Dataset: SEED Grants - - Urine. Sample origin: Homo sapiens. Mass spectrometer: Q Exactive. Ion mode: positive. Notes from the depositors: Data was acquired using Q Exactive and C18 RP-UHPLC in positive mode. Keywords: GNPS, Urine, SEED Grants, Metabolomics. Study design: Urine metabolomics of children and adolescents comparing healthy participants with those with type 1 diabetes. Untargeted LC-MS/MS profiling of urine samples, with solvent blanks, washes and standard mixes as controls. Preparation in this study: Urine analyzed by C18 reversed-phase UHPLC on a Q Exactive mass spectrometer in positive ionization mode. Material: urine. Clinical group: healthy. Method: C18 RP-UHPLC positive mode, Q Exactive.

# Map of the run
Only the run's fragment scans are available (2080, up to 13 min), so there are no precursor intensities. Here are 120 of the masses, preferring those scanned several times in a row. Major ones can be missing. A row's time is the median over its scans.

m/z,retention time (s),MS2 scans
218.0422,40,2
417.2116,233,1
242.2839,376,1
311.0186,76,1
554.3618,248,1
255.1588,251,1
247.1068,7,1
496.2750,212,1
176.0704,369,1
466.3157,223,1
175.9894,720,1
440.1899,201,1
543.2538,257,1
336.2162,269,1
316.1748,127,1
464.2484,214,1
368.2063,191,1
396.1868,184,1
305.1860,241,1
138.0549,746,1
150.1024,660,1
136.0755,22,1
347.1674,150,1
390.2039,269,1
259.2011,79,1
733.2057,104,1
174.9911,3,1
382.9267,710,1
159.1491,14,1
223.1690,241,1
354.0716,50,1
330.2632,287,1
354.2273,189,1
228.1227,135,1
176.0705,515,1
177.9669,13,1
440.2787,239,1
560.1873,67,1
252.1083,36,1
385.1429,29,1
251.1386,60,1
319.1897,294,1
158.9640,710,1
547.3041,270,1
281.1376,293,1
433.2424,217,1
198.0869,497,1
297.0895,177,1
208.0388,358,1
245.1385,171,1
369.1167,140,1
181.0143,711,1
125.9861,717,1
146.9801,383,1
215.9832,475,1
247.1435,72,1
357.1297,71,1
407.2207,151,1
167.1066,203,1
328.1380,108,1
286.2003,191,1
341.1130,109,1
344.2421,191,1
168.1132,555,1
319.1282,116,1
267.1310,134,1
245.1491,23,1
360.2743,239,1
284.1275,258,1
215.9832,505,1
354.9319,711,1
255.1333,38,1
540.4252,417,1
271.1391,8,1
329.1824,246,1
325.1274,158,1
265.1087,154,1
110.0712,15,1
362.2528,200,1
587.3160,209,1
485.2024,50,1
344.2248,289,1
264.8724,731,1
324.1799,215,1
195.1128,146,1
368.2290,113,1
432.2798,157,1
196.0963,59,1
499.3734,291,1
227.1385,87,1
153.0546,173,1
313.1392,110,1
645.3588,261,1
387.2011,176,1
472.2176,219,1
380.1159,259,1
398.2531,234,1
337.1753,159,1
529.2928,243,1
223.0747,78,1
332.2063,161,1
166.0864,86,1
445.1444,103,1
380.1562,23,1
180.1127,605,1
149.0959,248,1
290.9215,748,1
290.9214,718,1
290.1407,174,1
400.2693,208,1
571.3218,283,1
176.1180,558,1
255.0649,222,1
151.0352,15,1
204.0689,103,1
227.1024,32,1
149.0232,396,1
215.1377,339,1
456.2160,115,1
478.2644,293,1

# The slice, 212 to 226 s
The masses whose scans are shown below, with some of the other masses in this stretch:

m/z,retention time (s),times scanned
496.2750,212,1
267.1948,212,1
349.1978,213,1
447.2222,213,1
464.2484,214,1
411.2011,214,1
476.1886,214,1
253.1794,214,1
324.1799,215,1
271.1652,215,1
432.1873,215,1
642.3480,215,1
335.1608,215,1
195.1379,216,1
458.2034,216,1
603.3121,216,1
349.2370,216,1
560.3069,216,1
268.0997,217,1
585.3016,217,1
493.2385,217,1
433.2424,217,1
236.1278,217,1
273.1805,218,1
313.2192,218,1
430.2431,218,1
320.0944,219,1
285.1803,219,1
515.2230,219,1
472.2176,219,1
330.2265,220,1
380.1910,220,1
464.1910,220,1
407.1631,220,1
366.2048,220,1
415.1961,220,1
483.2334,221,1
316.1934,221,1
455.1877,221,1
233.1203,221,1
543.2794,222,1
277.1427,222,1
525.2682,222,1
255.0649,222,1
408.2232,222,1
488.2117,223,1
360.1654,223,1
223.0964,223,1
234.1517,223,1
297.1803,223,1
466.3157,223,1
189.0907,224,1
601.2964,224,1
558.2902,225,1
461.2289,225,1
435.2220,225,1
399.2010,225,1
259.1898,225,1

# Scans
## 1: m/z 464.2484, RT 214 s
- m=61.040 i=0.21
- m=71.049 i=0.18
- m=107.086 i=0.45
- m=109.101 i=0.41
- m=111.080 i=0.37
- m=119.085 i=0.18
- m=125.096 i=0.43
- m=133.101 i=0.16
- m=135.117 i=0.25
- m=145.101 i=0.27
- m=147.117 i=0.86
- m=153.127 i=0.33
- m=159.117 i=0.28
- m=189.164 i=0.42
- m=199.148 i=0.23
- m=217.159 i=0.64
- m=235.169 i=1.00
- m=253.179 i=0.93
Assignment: C21H38NO10+; most likely C21H34O10 as [M+NH4]+. No structure assigned. Confidence 0.97.
Assigned peaks: m/z 253.179 C15H25O3+; m/z 235.169 C15H23O2+; m/z 217.159 C15H21O+; m/z 199.148 C15H19+; m/z 189.164 C14H21+; m/z 159.117 C12H15+; m/z 153.127 C10H17O+; m/z 147.117 C11H15+; m/z 145.101 C11H13+; m/z 135.117 C10H15+; m/z 133.101 C10H13+; m/z 125.096 C8H13O+; m/z 119.085 C9H11+; m/z 111.080 C7H11O+; m/z 109.101 C8H13+; m/z 107.086 C8H11+; m/z 71.049 C4H7O+

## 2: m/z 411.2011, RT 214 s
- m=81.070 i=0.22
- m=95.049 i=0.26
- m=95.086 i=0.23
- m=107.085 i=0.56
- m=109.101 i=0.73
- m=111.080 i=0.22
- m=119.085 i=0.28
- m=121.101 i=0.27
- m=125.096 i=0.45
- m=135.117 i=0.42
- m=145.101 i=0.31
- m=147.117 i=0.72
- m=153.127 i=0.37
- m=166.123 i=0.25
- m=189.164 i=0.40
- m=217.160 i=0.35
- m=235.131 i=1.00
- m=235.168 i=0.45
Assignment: Appears at about the same time as scan 1, and the two masses fit one molecule, C21H34O10, as [M+NH4]+ there and [M+H-2H2O]+ here. So this ion is probably C21H31O8+.
Assigned peaks: m/z 189.164 C14H21+; m/z 153.127 C10H17O+; m/z 147.117 C11H15+; m/z 145.101 C11H13+; m/z 135.117 C10H15+; m/z 125.096 C8H13O+; m/z 121.101 C9H13+; m/z 119.085 C9H11+; m/z 111.080 C7H11O+; m/z 109.101 C8H13+; m/z 107.085 C8H11+; m/z 95.086 C7H11+; m/z 95.049 C6H7O+; m/z 81.070 C6H9+

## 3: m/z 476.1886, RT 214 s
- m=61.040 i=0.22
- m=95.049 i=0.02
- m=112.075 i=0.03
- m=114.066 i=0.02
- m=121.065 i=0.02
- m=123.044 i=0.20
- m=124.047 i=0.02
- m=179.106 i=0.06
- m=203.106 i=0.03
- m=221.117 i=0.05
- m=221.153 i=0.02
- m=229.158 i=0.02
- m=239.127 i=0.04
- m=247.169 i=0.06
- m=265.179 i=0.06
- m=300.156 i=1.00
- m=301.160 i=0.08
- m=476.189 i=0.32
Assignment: C22H31NNaO9+; most likely C22H31NO9 as [M+Na]+. No structure assigned. This ion alone may not settle the call. Confidence 0.87.
Assigned peaks: m/z 476.189 C22H31NNaO9+ precursor; m/z 300.156 C16H23NNaO3+; m/z 265.179 C16H25O3+; m/z 247.169 C16H23O2+; m/z 221.117 C13H17O3+; m/z 179.106 C11H15O2+; m/z 123.044 C7H7O2+

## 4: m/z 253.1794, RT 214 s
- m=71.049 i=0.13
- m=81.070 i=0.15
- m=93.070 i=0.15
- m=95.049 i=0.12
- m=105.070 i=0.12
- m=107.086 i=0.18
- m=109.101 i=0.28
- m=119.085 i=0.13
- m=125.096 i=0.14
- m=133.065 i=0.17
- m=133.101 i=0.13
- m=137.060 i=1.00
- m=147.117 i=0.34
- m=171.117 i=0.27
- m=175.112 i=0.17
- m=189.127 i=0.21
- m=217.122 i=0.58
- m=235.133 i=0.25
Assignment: C15H25O3+; most likely C15H24O3 as [M+H]+. No structure assigned. Confidence 0.82.
Assigned peaks: m/z 189.127 C13H17O+; m/z 175.112 C12H15O+; m/z 171.117 C13H15+; m/z 147.117 C11H15+; m/z 137.060 C8H9O2+; m/z 133.101 C10H13+; m/z 133.065 C9H9O+; m/z 125.096 C8H13O+; m/z 119.085 C9H11+; m/z 109.101 C8H13+; m/z 107.086 C8H11+; m/z 105.070 C8H9+; m/z 95.049 C6H7O+; m/z 93.070 C7H9+; m/z 81.070 C6H9+; m/z 71.049 C4H7O+

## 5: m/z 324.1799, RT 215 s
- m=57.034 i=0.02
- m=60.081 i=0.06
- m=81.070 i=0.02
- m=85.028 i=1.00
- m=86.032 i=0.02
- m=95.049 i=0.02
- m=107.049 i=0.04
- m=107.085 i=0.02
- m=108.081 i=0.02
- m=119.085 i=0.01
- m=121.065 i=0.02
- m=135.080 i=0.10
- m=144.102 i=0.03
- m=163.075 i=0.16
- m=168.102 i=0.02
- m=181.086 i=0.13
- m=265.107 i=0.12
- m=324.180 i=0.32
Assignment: Ion formula C17H26NO5+; adduct and structure open. Confidence 0.94. Likely class: Fatty Acyls.
Assigned peaks: m/z 324.180 C17H26NO5+ precursor; m/z 265.107 C14H17O5+ (loss of C3H9N); m/z 181.086 C10H13O3+; m/z 163.075 C10H11O2+; m/z 135.080 C9H11O+; m/z 107.049 C7H7O+; m/z 85.028 C4H5O2+; m/z 60.081 C3H10N+

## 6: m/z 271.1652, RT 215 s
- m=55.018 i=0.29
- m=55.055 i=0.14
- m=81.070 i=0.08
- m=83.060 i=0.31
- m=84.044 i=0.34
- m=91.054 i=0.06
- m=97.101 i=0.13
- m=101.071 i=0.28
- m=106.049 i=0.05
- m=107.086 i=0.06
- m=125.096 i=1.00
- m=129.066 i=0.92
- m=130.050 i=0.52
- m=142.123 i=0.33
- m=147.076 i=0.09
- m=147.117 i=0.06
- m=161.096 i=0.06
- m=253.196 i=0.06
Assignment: Ion formula C13H23N2O4+; adduct and structure open. Confidence 1.00. Likely class: Carboxylic acids and derivatives.
Assigned peaks: m/z 161.096 C11H13O+; m/z 147.117 C11H15+; m/z 147.076 C5H11N2O3+; m/z 142.123 C8H16NO+; m/z 130.050 C5H8NO3+; m/z 129.066 C5H9N2O2+; m/z 125.096 C8H13O+; m/z 107.086 C8H11+; m/z 101.071 C4H9N2O+; m/z 97.101 C7H13+; m/z 91.054 C7H7+; m/z 84.044 C4H6NO+; m/z 83.060 C4H7N2+; m/z 81.070 C6H9+; m/z 55.055 C4H7+; m/z 55.018 C3H3O+

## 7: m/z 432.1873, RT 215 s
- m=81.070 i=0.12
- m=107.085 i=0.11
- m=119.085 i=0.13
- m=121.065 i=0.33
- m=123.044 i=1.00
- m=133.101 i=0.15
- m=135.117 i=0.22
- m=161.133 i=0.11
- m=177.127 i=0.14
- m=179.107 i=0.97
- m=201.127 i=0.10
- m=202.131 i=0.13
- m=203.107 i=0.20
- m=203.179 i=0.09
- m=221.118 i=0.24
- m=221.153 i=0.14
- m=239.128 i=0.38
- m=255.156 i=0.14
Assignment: Small ions: 161.133 C12H17+, 135.117 C10H15+, 133.101 C10H13+, 123.044 C7H7O2+, 121.065 C8H9O+, 119.085 C9H11+, 107.085 C8H11+, 81.070 C6H9+.

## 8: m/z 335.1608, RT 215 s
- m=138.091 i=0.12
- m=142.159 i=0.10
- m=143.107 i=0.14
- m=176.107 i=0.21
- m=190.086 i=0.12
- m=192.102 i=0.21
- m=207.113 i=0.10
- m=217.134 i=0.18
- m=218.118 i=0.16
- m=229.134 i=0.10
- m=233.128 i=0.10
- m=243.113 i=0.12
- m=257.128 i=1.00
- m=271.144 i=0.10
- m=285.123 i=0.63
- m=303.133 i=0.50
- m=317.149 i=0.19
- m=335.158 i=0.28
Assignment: C17H23N2O5+; most likely C17H22N2O5 as [M+H]+. No structure assigned. Confidence 0.80.
Assigned peaks: m/z 335.158 C17H23N2O5+ precursor; m/z 317.149 C17H21N2O4+ (loss of H2O); m/z 303.133 C16H19N2O4+ (loss of CH4O); m/z 285.123 C16H17N2O3+; m/z 271.144 C16H19N2O2+ (loss of CH2O2 + H2O); m/z 257.128 C15H17N2O2+ (loss of C2H6O3); m/z 243.113 C14H15N2O2+ (loss of C3H8O3); m/z 233.128 C13H17N2O2+; m/z 229.134 C14H17N2O+; m/z 218.118 C13H16NO2+; m/z 217.134 C13H17N2O+; m/z 207.113 C11H15N2O2+; m/z 192.102 C11H14NO2+; m/z 190.086 C11H12NO2+; m/z 176.107 C11H14NO+; m/z 143.107 C8H15O2+; m/z 138.091 C8H12NO+

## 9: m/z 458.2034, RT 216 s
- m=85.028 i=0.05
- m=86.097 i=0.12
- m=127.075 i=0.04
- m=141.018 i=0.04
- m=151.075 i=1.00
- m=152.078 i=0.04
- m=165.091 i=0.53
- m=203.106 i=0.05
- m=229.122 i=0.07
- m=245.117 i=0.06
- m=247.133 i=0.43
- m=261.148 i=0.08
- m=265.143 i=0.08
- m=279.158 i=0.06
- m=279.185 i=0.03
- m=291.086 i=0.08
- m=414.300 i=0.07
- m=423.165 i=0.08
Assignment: C21H32NO10+; most likely C21H28O10 as [M+NH4]+. No structure assigned. Confidence 0.93. Likely class: Organooxygen compounds.
Assigned peaks: m/z 423.165 C21H27O9+ (loss of H2O + NH3); m/z 279.158 C16H23O4+; m/z 265.143 C15H21O4+; m/z 261.148 C16H21O3+; m/z 247.133 C15H19O3+; m/z 245.117 C15H17O3+; m/z 229.122 C15H17O2+; m/z 203.106 C13H15O2+; m/z 165.091 C10H13O2+; m/z 151.075 C9H11O2+; m/z 141.018 C6H5O4+; m/z 127.075 C7H11O2+; m/z 85.028 C4H5O2+
Chance of each structure for C21H28O10 [M+NH4]+: gamma-CEHC glucuronide, Cc1c(OC2OC(C(=O)O)C(O)C(O)C2O)cc2c(c1C)OC(C)(CCC(=O)O)CC2 0.19; other 0.81

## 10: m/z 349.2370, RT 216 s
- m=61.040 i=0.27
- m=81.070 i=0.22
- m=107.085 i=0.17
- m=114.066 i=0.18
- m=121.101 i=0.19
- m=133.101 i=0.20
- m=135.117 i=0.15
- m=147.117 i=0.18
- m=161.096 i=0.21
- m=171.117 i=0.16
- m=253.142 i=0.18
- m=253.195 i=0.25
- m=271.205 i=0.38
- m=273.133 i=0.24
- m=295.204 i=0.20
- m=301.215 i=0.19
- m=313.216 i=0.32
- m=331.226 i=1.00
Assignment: Ion formula C21H33O4+; adduct and structure open. Confidence 1.00. Likely class: Steroids and steroid derivatives.
Assigned peaks: m/z 331.226 C21H31O3+ (loss of H2O); m/z 313.216 C21H29O2+ (loss of 2 H2O); m/z 301.215 C20H29O2+ (loss of CH4O2); m/z 295.204 C21H27O+ (loss of 3 H2O); m/z 271.205 C19H27O+ (loss of C2H6O3); m/z 253.195 C19H25+; m/z 253.142 C14H21O4+ (loss of C7H12); m/z 171.117 C13H15+; m/z 161.096 C11H13O+; m/z 147.117 C11H15+; m/z 135.117 C10H15+; m/z 133.101 C10H13+; m/z 121.101 C9H13+; m/z 107.085 C8H11+; m/z 81.070 C6H9+

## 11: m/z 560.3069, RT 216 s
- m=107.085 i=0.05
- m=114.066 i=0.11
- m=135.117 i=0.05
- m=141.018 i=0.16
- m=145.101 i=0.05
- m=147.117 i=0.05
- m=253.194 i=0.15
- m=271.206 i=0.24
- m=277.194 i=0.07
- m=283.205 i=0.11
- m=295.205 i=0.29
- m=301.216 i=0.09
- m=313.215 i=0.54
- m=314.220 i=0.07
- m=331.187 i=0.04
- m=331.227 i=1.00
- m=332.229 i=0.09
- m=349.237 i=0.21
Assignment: C27H46NO11+; most likely C27H42O11 as [M+NH4]+. No structure assigned. Confidence 0.91. Likely class: Steroids and steroid derivatives.
Assigned peaks: m/z 349.237 C21H33O4+; m/z 331.227 C21H31O3+; m/z 301.216 C20H29O2+; m/z 295.205 C21H27O+; m/z 283.205 C20H27O+; m/z 277.194 C21H25+; m/z 271.206 C19H27O+; m/z 253.194 C19H25+; m/z 147.117 C11H15+; m/z 145.101 C11H13+; m/z 141.018 C6H5O4+; m/z 135.117 C10H15+; m/z 107.085 C8H11+
Chance of each structure for C27H42O11 [M+NH4]+: CC12CCC(OC3OC(C(=O)O)C(O)C(O)C3O)CC1CCC1C2C(O)CC2(C)C1CCC2(O)C(=O)CO 0.12; Cortolone-3-glucuronide, CC12CC(OC3OC(C(=O)O)C(O)C(O)C3O)CCC1CCC1C2C(=O)CC2(C)C1CCC2(O)C(O)CO 0.09; other 0.79

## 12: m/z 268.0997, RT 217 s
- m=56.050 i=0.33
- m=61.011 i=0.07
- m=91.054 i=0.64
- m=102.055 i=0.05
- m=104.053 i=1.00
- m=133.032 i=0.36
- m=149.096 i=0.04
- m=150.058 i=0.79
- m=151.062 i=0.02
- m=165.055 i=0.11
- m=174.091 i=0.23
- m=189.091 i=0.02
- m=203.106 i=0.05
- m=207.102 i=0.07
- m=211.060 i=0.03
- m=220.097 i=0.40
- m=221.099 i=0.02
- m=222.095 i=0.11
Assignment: C13H17NO3S, [M+H]+, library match (level 2). SMILES CSCCC(NC(=O)Cc1ccccc1)C(=O)O.
Assigned peaks: m/z 222.095 C12H16NOS+ (loss of CH2O2); m/z 220.097 C12H14NO3+ (loss of CH4S); m/z 174.091 C11H12NO+ (loss of C2H6O2S); m/z 150.058 C5H12NO2S+ from *NC(CCSC)C(=O)O; m/z 133.032 C5H9O2S+ from *C(CCSC)C(=O)O; m/z 104.053 C4H10NS+; m/z 102.055 C4H8NO2+; m/z 91.054 C7H7+ benzyl/tropylium; m/z 61.011 C2H5S+; m/z 56.050 C3H6N+

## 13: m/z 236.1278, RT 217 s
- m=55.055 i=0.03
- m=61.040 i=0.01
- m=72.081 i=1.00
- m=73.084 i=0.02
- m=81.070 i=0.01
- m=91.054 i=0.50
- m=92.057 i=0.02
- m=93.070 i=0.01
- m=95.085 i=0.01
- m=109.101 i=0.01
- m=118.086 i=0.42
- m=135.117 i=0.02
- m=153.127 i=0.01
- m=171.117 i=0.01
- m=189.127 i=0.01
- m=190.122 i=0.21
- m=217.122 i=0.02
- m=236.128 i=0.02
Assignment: Level 2: C13H17NO3 | [M+H]+ | CC(C)C(NC(=O)Cc1ccccc1)C(=O)O.
Assigned peaks: m/z 236.128 C13H18NO3+ precursor; m/z 190.122 C12H16NO+ (loss of CH2O2); m/z 118.086 C5H12NO2+ from *NC(C(=O)O)C(C)C; m/z 91.054 C7H7+ benzyl/tropylium; m/z 72.081 C4H10N+ valine immonium; m/z 55.055 C4H7+

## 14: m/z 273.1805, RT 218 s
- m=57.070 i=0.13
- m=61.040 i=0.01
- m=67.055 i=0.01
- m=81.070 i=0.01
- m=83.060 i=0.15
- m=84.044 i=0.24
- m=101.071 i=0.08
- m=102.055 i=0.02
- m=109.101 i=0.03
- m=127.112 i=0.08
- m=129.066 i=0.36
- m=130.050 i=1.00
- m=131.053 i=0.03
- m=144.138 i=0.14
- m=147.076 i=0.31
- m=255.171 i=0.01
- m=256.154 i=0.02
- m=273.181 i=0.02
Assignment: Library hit: CCCCCCCC(=O)NC(CCC(N)=O)C(=O)O; C13H24N2O4; [M+H]+.
Assigned peaks: m/z 273.181 C13H25N2O4+ precursor; m/z 256.154 C13H22NO4+ (loss of NH3); m/z 255.171 C13H23N2O3+ (loss of H2O); m/z 147.076 C5H11N2O3+ from *NC(CCC(N)=O)C(=O)O; m/z 144.138 C8H18NO+ from *NC(=O)CCCCCCC; m/z 130.050 C5H8NO3+ from *C(CCC(N)=O)C(=O)O; m/z 129.066 C5H9N2O2+; m/z 127.112 C8H15O+ from *C(=O)CCCCCCC; m/z 109.101 C8H13+; m/z 102.055 C4H8NO2+; m/z 101.071 C4H9N2O+; m/z 84.044 C4H6NO+; m/z 83.060 C4H7N2+; m/z 67.055 C5H7+; m/z 57.070 C4H9+ from *CCCC

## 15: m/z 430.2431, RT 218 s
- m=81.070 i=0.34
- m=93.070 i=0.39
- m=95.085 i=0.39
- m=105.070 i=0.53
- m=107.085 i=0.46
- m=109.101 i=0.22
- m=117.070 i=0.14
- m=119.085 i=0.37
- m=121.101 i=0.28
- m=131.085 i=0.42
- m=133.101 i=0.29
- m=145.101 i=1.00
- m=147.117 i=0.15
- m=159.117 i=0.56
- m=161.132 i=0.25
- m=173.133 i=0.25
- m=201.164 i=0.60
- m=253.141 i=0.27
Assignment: C21H36NO8+; most likely C21H32O8 as [M+NH4]+. No structure assigned. Confidence 0.99.
Assigned peaks: m/z 201.164 C15H21+; m/z 173.133 C13H17+; m/z 161.132 C12H17+; m/z 159.117 C12H15+; m/z 147.117 C11H15+; m/z 145.101 C11H13+; m/z 133.101 C10H13+; m/z 131.085 C10H11+; m/z 121.101 C9H13+; m/z 119.085 C9H11+; m/z 117.070 C9H9+; m/z 109.101 C8H13+; m/z 107.085 C8H11+; m/z 105.070 C8H9+; m/z 95.085 C7H11+; m/z 93.070 C7H9+; m/z 81.070 C6H9+

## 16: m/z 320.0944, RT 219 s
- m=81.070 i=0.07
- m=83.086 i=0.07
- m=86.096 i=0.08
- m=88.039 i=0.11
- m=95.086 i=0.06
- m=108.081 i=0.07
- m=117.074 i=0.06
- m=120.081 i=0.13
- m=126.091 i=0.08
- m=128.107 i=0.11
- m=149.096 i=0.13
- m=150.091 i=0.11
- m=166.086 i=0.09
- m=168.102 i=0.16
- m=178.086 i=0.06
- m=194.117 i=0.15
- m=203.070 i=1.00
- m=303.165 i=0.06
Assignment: Formula candidates: C16H18NO4S+ 0.85. If right, neutral C16H17NO4S, [M+H]+. If C16H18NO4S+: assigned product ions: 203.070 C12H11O3+, 178.086 C10H12NO2+, 168.102 C9H14NO2+, 166.086 C9H12NO2+, 150.091 C9H12NO+, 149.096 C10H13O+, 126.091 C7H12NO+, 120.081 C8H10N+, 117.074 C6H13S+, 108.081 C7H10N+, 95.086 C7H11+, 88.039 C3H6NO2+, 86.096 C5H12N+, 83.086 C6H11+, 81.070 C6H9+.

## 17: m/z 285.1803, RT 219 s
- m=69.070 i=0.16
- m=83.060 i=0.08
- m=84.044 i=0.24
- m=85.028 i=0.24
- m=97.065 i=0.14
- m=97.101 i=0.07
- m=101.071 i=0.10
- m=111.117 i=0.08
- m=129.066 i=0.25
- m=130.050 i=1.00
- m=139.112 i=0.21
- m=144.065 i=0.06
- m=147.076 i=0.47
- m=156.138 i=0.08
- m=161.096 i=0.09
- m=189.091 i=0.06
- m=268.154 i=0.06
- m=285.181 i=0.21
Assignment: Ion formula C14H25N2O4+; adduct and structure open. Confidence 1.00. Likely class: Carboxylic acids and derivatives.
Assigned peaks: m/z 285.181 C14H25N2O4+ precursor; m/z 268.154 C14H22NO4+ (loss of NH3); m/z 189.091 C12H13O2+; m/z 161.096 C11H13O+; m/z 156.138 C9H18NO+; m/z 147.076 C5H11N2O3+; m/z 144.065 C6H10NO3+; m/z 139.112 C9H15O+; m/z 130.050 C5H8NO3+; m/z 129.066 C5H9N2O2+; m/z 111.117 C8H15+; m/z 101.071 C4H9N2O+; m/z 97.101 C7H13+; m/z 97.065 C6H9O+; m/z 85.028 C4H5O2+; m/z 84.044 C4H6NO+; m/z 83.060 C4H7N2+; m/z 69.070 C5H9+

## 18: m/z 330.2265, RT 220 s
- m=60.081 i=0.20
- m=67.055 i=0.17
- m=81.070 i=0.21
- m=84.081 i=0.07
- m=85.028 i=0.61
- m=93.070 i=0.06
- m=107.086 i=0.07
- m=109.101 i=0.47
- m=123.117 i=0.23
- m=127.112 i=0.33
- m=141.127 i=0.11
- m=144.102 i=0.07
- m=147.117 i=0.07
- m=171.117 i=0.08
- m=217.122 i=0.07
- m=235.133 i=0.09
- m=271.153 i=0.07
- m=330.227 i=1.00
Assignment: Level 3: CAR 10:1;O | C17H31NO5 | [M+H]+.
Assigned peaks: m/z 330.227 C17H32NO5+ precursor; m/z 271.153 C14H23O5+ (loss of C3H9N); m/z 235.133 C14H19O3+; m/z 217.122 C14H17O2+; m/z 171.117 C13H15+; m/z 147.117 C11H15+; m/z 144.102 C7H14NO2+; m/z 141.127 C9H17O+; m/z 127.112 C8H15O+; m/z 123.117 C9H15+; m/z 109.101 C8H13+; m/z 107.086 C8H11+; m/z 93.070 C7H9+; m/z 85.028 C4H5O2+; m/z 84.081 C5H10N+; m/z 81.070 C6H9+; m/z 67.055 C5H7+; m/z 60.081 C3H10N+

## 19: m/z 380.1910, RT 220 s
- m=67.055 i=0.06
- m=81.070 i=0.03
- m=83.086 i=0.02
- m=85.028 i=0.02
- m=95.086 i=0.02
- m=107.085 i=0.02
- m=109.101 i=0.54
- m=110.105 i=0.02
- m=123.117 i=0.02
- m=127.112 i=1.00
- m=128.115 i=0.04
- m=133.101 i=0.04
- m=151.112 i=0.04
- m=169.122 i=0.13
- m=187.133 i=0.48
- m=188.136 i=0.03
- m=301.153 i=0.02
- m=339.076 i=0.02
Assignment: C16H30NO9+; most likely C16H26O9 as [M+NH4]+. No structure assigned. Confidence 0.98.
Assigned peaks: m/z 187.133 C10H19O3+; m/z 169.122 C10H17O2+; m/z 133.101 C10H13+; m/z 127.112 C8H15O+; m/z 109.101 C8H13+; m/z 67.055 C5H7+

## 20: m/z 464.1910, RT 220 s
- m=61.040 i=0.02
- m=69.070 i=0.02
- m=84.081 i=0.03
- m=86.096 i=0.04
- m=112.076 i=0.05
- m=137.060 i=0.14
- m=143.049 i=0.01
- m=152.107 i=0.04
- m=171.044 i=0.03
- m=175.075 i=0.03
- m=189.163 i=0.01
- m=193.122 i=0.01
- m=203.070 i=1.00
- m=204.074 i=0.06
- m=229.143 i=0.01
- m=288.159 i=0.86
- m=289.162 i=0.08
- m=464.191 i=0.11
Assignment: C23H30NO9+; most likely C23H29NO9 as [M+H]+. No structure assigned. Confidence 0.99. Likely class: Organooxygen compounds.
Assigned peaks: m/z 464.191 C23H30NO9+ precursor; m/z 288.159 C17H22NO3+; m/z 203.070 C12H11O3+; m/z 152.107 C9H14NO+; m/z 137.060 C8H9O2+; m/z 112.076 C6H10NO+
Chance of each structure for C23H29NO9 [M+H]+: COc1cc(C=CC=CC(=O)N2CCCCC2)ccc1OC1OC(C(=O)O)C(O)C(O)C1O (in silico) 0.21; COc1ccc(C=CC=CC(=O)N2CCCCC2)cc1OC1OC(C(=O)O)C(O)C(O)C1O (in silico) 0.03; other 0.76

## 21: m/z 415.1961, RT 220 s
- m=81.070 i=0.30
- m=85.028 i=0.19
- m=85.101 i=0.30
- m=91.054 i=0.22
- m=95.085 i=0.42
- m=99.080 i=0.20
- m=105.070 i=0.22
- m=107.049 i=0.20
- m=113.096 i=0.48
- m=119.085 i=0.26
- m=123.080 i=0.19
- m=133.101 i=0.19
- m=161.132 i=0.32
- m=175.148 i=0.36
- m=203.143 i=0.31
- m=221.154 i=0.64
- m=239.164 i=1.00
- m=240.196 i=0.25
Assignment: Ion formula C20H31O9+; adduct and structure open. Confidence 1.00.
Assigned peaks: m/z 239.164 C14H23O3+; m/z 221.154 C14H21O2+; m/z 203.143 C14H19O+; m/z 175.148 C13H19+; m/z 161.132 C12H17+; m/z 133.101 C10H13+; m/z 123.080 C8H11O+; m/z 119.085 C9H11+; m/z 113.096 C7H13O+; m/z 107.049 C7H7O+; m/z 105.070 C8H9+; m/z 99.080 C6H11O+; m/z 95.085 C7H11+; m/z 91.054 C7H7+; m/z 85.101 C6H13+; m/z 85.028 C4H5O2+; m/z 81.070 C6H9+

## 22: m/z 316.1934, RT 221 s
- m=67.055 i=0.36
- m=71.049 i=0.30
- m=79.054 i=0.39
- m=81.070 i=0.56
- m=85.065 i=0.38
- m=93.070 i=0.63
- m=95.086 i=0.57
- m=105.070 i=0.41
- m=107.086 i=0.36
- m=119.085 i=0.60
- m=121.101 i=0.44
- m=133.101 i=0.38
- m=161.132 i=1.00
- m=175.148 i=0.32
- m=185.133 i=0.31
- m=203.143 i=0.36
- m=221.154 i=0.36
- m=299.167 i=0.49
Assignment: Best ion formula, uncertain: C16H30NO3S+. Confidence 0.78.
Assigned peaks: m/z 299.167 C16H27O3S+ (loss of NH3); m/z 221.154 C14H21O2+; m/z 203.143 C14H19O+; m/z 185.133 C14H17+; m/z 175.148 C13H19+; m/z 161.132 C12H17+; m/z 133.101 C10H13+; m/z 121.101 C9H13+; m/z 119.085 C9H11+; m/z 107.086 C8H11+; m/z 105.070 C8H9+; m/z 95.086 C7H11+; m/z 93.070 C7H9+; m/z 85.065 C5H9O+; m/z 81.070 C6H9+; m/z 79.054 C6H7+; m/z 71.049 C4H7O+; m/z 67.055 C5H7+

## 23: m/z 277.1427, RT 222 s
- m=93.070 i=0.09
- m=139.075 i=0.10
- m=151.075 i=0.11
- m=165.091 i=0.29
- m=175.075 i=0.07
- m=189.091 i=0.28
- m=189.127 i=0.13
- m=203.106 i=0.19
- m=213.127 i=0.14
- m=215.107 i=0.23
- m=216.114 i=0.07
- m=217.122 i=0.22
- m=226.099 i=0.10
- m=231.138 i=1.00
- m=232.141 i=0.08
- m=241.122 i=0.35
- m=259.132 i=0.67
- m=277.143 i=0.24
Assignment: Ion formula C16H21O4+; adduct and structure open. Confidence 1.00.
Assigned peaks: m/z 277.143 C16H21O4+ precursor; m/z 259.132 C16H19O3+ (loss of H2O); m/z 241.122 C16H17O2+ (loss of 2 H2O); m/z 231.138 C15H19O2+ (loss of CH2O2); m/z 226.099 C15H14O2+•; m/z 217.122 C14H17O2+ (loss of C2H4O2); m/z 215.107 C14H15O2+ (loss of C2H6O2); m/z 213.127 C15H17O+ (loss of CH2O2 + H2O); m/z 203.106 C13H15O2+ (loss of C3H6O2); m/z 189.127 C13H17O+ (loss of C3H4O3); m/z 189.091 C12H13O2+ (loss of C4H8O2); m/z 175.075 C11H11O2+; m/z 165.091 C10H13O2+; m/z 151.075 C9H11O2+; m/z 139.075 C8H11O2+; m/z 93.070 C7H9+

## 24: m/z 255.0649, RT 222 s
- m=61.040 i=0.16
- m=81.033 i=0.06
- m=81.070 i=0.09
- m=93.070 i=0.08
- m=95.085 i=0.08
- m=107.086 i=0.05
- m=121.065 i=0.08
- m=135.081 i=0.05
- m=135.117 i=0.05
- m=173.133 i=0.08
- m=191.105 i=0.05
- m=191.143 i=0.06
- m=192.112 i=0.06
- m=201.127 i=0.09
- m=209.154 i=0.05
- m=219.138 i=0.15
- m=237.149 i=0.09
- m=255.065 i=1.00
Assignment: Small ions: 93.070 C7H9+, 81.070 C6H9+, 81.033 C5H5O+.

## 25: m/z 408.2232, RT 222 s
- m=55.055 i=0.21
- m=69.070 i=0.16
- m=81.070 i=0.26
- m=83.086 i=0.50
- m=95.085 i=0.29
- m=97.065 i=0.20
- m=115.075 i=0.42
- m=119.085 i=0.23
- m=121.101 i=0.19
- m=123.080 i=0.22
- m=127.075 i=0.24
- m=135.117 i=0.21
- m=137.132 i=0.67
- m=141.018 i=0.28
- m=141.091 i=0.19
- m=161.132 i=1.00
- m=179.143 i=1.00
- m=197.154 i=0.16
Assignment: C18H34NO9+; most likely C18H30O9 as [M+NH4]+. No structure assigned. Confidence 0.94.
Assigned peaks: m/z 197.154 C12H21O2+; m/z 179.143 C12H19O+; m/z 161.132 C12H17+; m/z 141.091 C8H13O2+; m/z 141.018 C6H5O4+; m/z 137.132 C10H17+; m/z 135.117 C10H15+; m/z 127.075 C7H11O2+; m/z 123.080 C8H11O+; m/z 121.101 C9H13+; m/z 119.085 C9H11+; m/z 115.075 C6H11O2+; m/z 97.065 C6H9O+; m/z 95.085 C7H11+; m/z 83.086 C6H11+; m/z 81.070 C6H9+; m/z 69.070 C5H9+; m/z 55.055 C4H7+

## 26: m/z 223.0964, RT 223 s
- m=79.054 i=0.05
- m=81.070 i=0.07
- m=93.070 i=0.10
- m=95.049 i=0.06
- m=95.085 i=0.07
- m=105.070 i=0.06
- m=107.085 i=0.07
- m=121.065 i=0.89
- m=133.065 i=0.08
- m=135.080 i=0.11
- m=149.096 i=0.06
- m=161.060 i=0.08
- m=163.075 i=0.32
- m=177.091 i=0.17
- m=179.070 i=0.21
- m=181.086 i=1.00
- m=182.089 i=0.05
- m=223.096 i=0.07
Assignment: Ion formula C12H15O4+; adduct and structure open. Confidence 1.00.
Assigned peaks: m/z 223.096 C12H15O4+ precursor; m/z 181.086 C10H13O3+ (loss of C2H2O); m/z 179.070 C10H11O3+ (loss of C2H4O); m/z 177.091 C11H13O2+ (loss of CH2O2); m/z 163.075 C10H11O2+ (loss of C2H4O2); m/z 161.060 C10H9O2+ (loss of C2H6O2); m/z 149.096 C10H13O+ (loss of C2H2O3); m/z 135.080 C9H11O+ (loss of C3H4O3); m/z 133.065 C9H9O+ (loss of C3H6O3); m/z 121.065 C8H9O+; m/z 107.085 C8H11+; m/z 105.070 C8H9+; m/z 95.085 C7H11+; m/z 95.049 C6H7O+; m/z 93.070 C7H9+; m/z 81.070 C6H9+; m/z 79.054 C6H7+

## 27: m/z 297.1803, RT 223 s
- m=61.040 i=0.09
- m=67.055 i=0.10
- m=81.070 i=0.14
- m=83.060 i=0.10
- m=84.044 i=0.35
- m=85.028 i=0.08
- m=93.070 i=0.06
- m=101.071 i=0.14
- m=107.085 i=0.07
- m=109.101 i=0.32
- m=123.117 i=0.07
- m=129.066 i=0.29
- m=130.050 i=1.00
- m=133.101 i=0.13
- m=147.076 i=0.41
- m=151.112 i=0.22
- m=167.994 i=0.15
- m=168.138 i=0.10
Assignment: C15H25N2O4+; most likely C15H24N2O4 as [M+H]+. No structure assigned. Confidence 0.73. Likely class: Carboxylic acids and derivatives.
Assigned peaks: m/z 168.138 C10H18NO+; m/z 151.112 C10H15O+; m/z 147.076 C5H11N2O3+; m/z 133.101 C10H13+; m/z 130.050 C5H8NO3+; m/z 129.066 C5H9N2O2+; m/z 123.117 C9H15+; m/z 109.101 C8H13+; m/z 107.085 C8H11+; m/z 101.071 C4H9N2O+; m/z 93.070 C7H9+; m/z 85.028 C4H5O2+; m/z 84.044 C4H6NO+; m/z 83.060 C4H7N2+; m/z 81.070 C6H9+; m/z 67.055 C5H7+

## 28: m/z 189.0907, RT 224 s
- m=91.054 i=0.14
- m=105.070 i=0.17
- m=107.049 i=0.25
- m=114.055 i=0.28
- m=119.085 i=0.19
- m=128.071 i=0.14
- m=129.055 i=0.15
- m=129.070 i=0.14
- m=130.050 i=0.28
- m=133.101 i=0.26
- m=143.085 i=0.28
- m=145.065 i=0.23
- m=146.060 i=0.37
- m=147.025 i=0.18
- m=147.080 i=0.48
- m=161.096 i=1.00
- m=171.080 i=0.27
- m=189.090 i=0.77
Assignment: Ion formula C12H13O2+; adduct and structure open. Confidence 1.00.
Assigned peaks: m/z 189.090 C12H13O2+ precursor; m/z 171.080 C12H11O+ (loss of H2O); m/z 161.096 C11H13O+ (loss of CO); m/z 147.080 C10H11O+ (loss of C2H2O); m/z 145.065 C10H9O+ (loss of C2H4O); m/z 143.085 C11H11+ (loss of CH2O2); m/z 133.101 C10H13+ (loss of C2O2); m/z 129.070 C10H9+ (loss of C2H4O2); m/z 119.085 C9H11+ (loss of C3H2O2); m/z 107.049 C7H7O+ (loss of C5H6O); m/z 105.070 C8H9+ (loss of C4H4O2); m/z 91.054 C7H7+ (loss of C5H6O2)

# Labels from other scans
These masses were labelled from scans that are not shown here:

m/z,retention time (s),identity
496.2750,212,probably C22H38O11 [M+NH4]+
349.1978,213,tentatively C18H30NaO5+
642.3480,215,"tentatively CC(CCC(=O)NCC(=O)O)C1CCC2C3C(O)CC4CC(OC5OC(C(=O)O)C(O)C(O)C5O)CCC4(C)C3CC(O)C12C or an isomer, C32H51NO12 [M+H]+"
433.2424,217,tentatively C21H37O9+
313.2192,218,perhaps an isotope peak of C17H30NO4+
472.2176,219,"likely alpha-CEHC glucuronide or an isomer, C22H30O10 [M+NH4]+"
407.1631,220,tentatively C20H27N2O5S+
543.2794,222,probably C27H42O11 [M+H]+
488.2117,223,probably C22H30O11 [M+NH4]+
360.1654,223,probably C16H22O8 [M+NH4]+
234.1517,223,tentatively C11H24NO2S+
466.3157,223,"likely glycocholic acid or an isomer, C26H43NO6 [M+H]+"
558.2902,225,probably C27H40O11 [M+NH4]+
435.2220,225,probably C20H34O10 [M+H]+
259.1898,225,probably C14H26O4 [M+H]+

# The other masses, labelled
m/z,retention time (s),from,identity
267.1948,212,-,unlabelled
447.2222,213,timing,probably [M+H]+ of the molecule that gives 464.2484 (C21H34O10)
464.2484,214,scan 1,probably C21H34O10 [M+NH4]+
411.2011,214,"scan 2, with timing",probably [M+H-2H2O]+ of the molecule that gives 464.2484 (C21H34O10)
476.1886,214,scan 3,probably C22H31NO9 [M+Na]+
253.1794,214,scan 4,probably C15H24O3 [M+H]+
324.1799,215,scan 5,C17H26NO5+
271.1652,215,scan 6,C13H23N2O4+
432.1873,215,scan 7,unlabelled
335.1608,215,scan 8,probably C17H22N2O5 [M+H]+
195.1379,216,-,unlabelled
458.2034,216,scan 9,probably C21H28O10 [M+NH4]+
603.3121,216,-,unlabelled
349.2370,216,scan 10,C21H33O4+
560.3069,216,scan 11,probably C27H42O11 [M+NH4]+
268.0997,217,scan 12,"putatively CSCCC(NC(=O)Cc1ccccc1)C(=O)O, C13H17NO3S [M+H]+"
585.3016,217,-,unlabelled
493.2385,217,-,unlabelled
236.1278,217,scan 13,"putatively CC(C)C(NC(=O)Cc1ccccc1)C(=O)O, C13H17NO3 [M+H]+"
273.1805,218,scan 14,"putatively CCCCCCCC(=O)NC(CCC(N)=O)C(=O)O, C13H24N2O4 [M+H]+"
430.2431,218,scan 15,probably C21H32O8 [M+NH4]+
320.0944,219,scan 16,unlabelled
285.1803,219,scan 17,C14H25N2O4+
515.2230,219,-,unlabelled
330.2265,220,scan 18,"CAR 10:1;O, C17H31NO5 [M+H]+"
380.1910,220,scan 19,probably C16H26O9 [M+NH4]+
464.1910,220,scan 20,probably C23H29NO9 [M+H]+
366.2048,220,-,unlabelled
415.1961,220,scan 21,C20H31O9+
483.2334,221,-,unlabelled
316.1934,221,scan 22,tentatively C16H30NO3S+
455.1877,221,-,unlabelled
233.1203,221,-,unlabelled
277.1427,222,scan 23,C16H21O4+
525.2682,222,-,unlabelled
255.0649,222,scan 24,unlabelled
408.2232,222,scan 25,probably C18H30O9 [M+NH4]+
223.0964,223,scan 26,C12H15O4+
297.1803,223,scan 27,probably C15H24N2O4 [M+H]+
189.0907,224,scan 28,C12H13O2+
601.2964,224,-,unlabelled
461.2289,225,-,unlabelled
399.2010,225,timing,probably [M+H-2H2O]+ of the molecule that gives 435.2220 (C20H34O10)

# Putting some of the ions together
- At 214 s, 3 masses probably come from one molecule, C21H34O10: 464.2484 [M+NH4]+, 447.2222 [M+H]+ and 411.2011 [M+H-2H2O]+.
- At 225 s, 2 masses probably come from one molecule, C20H34O10: 435.2220 [M+H]+ and 399.2010 [M+H-2H2O]+.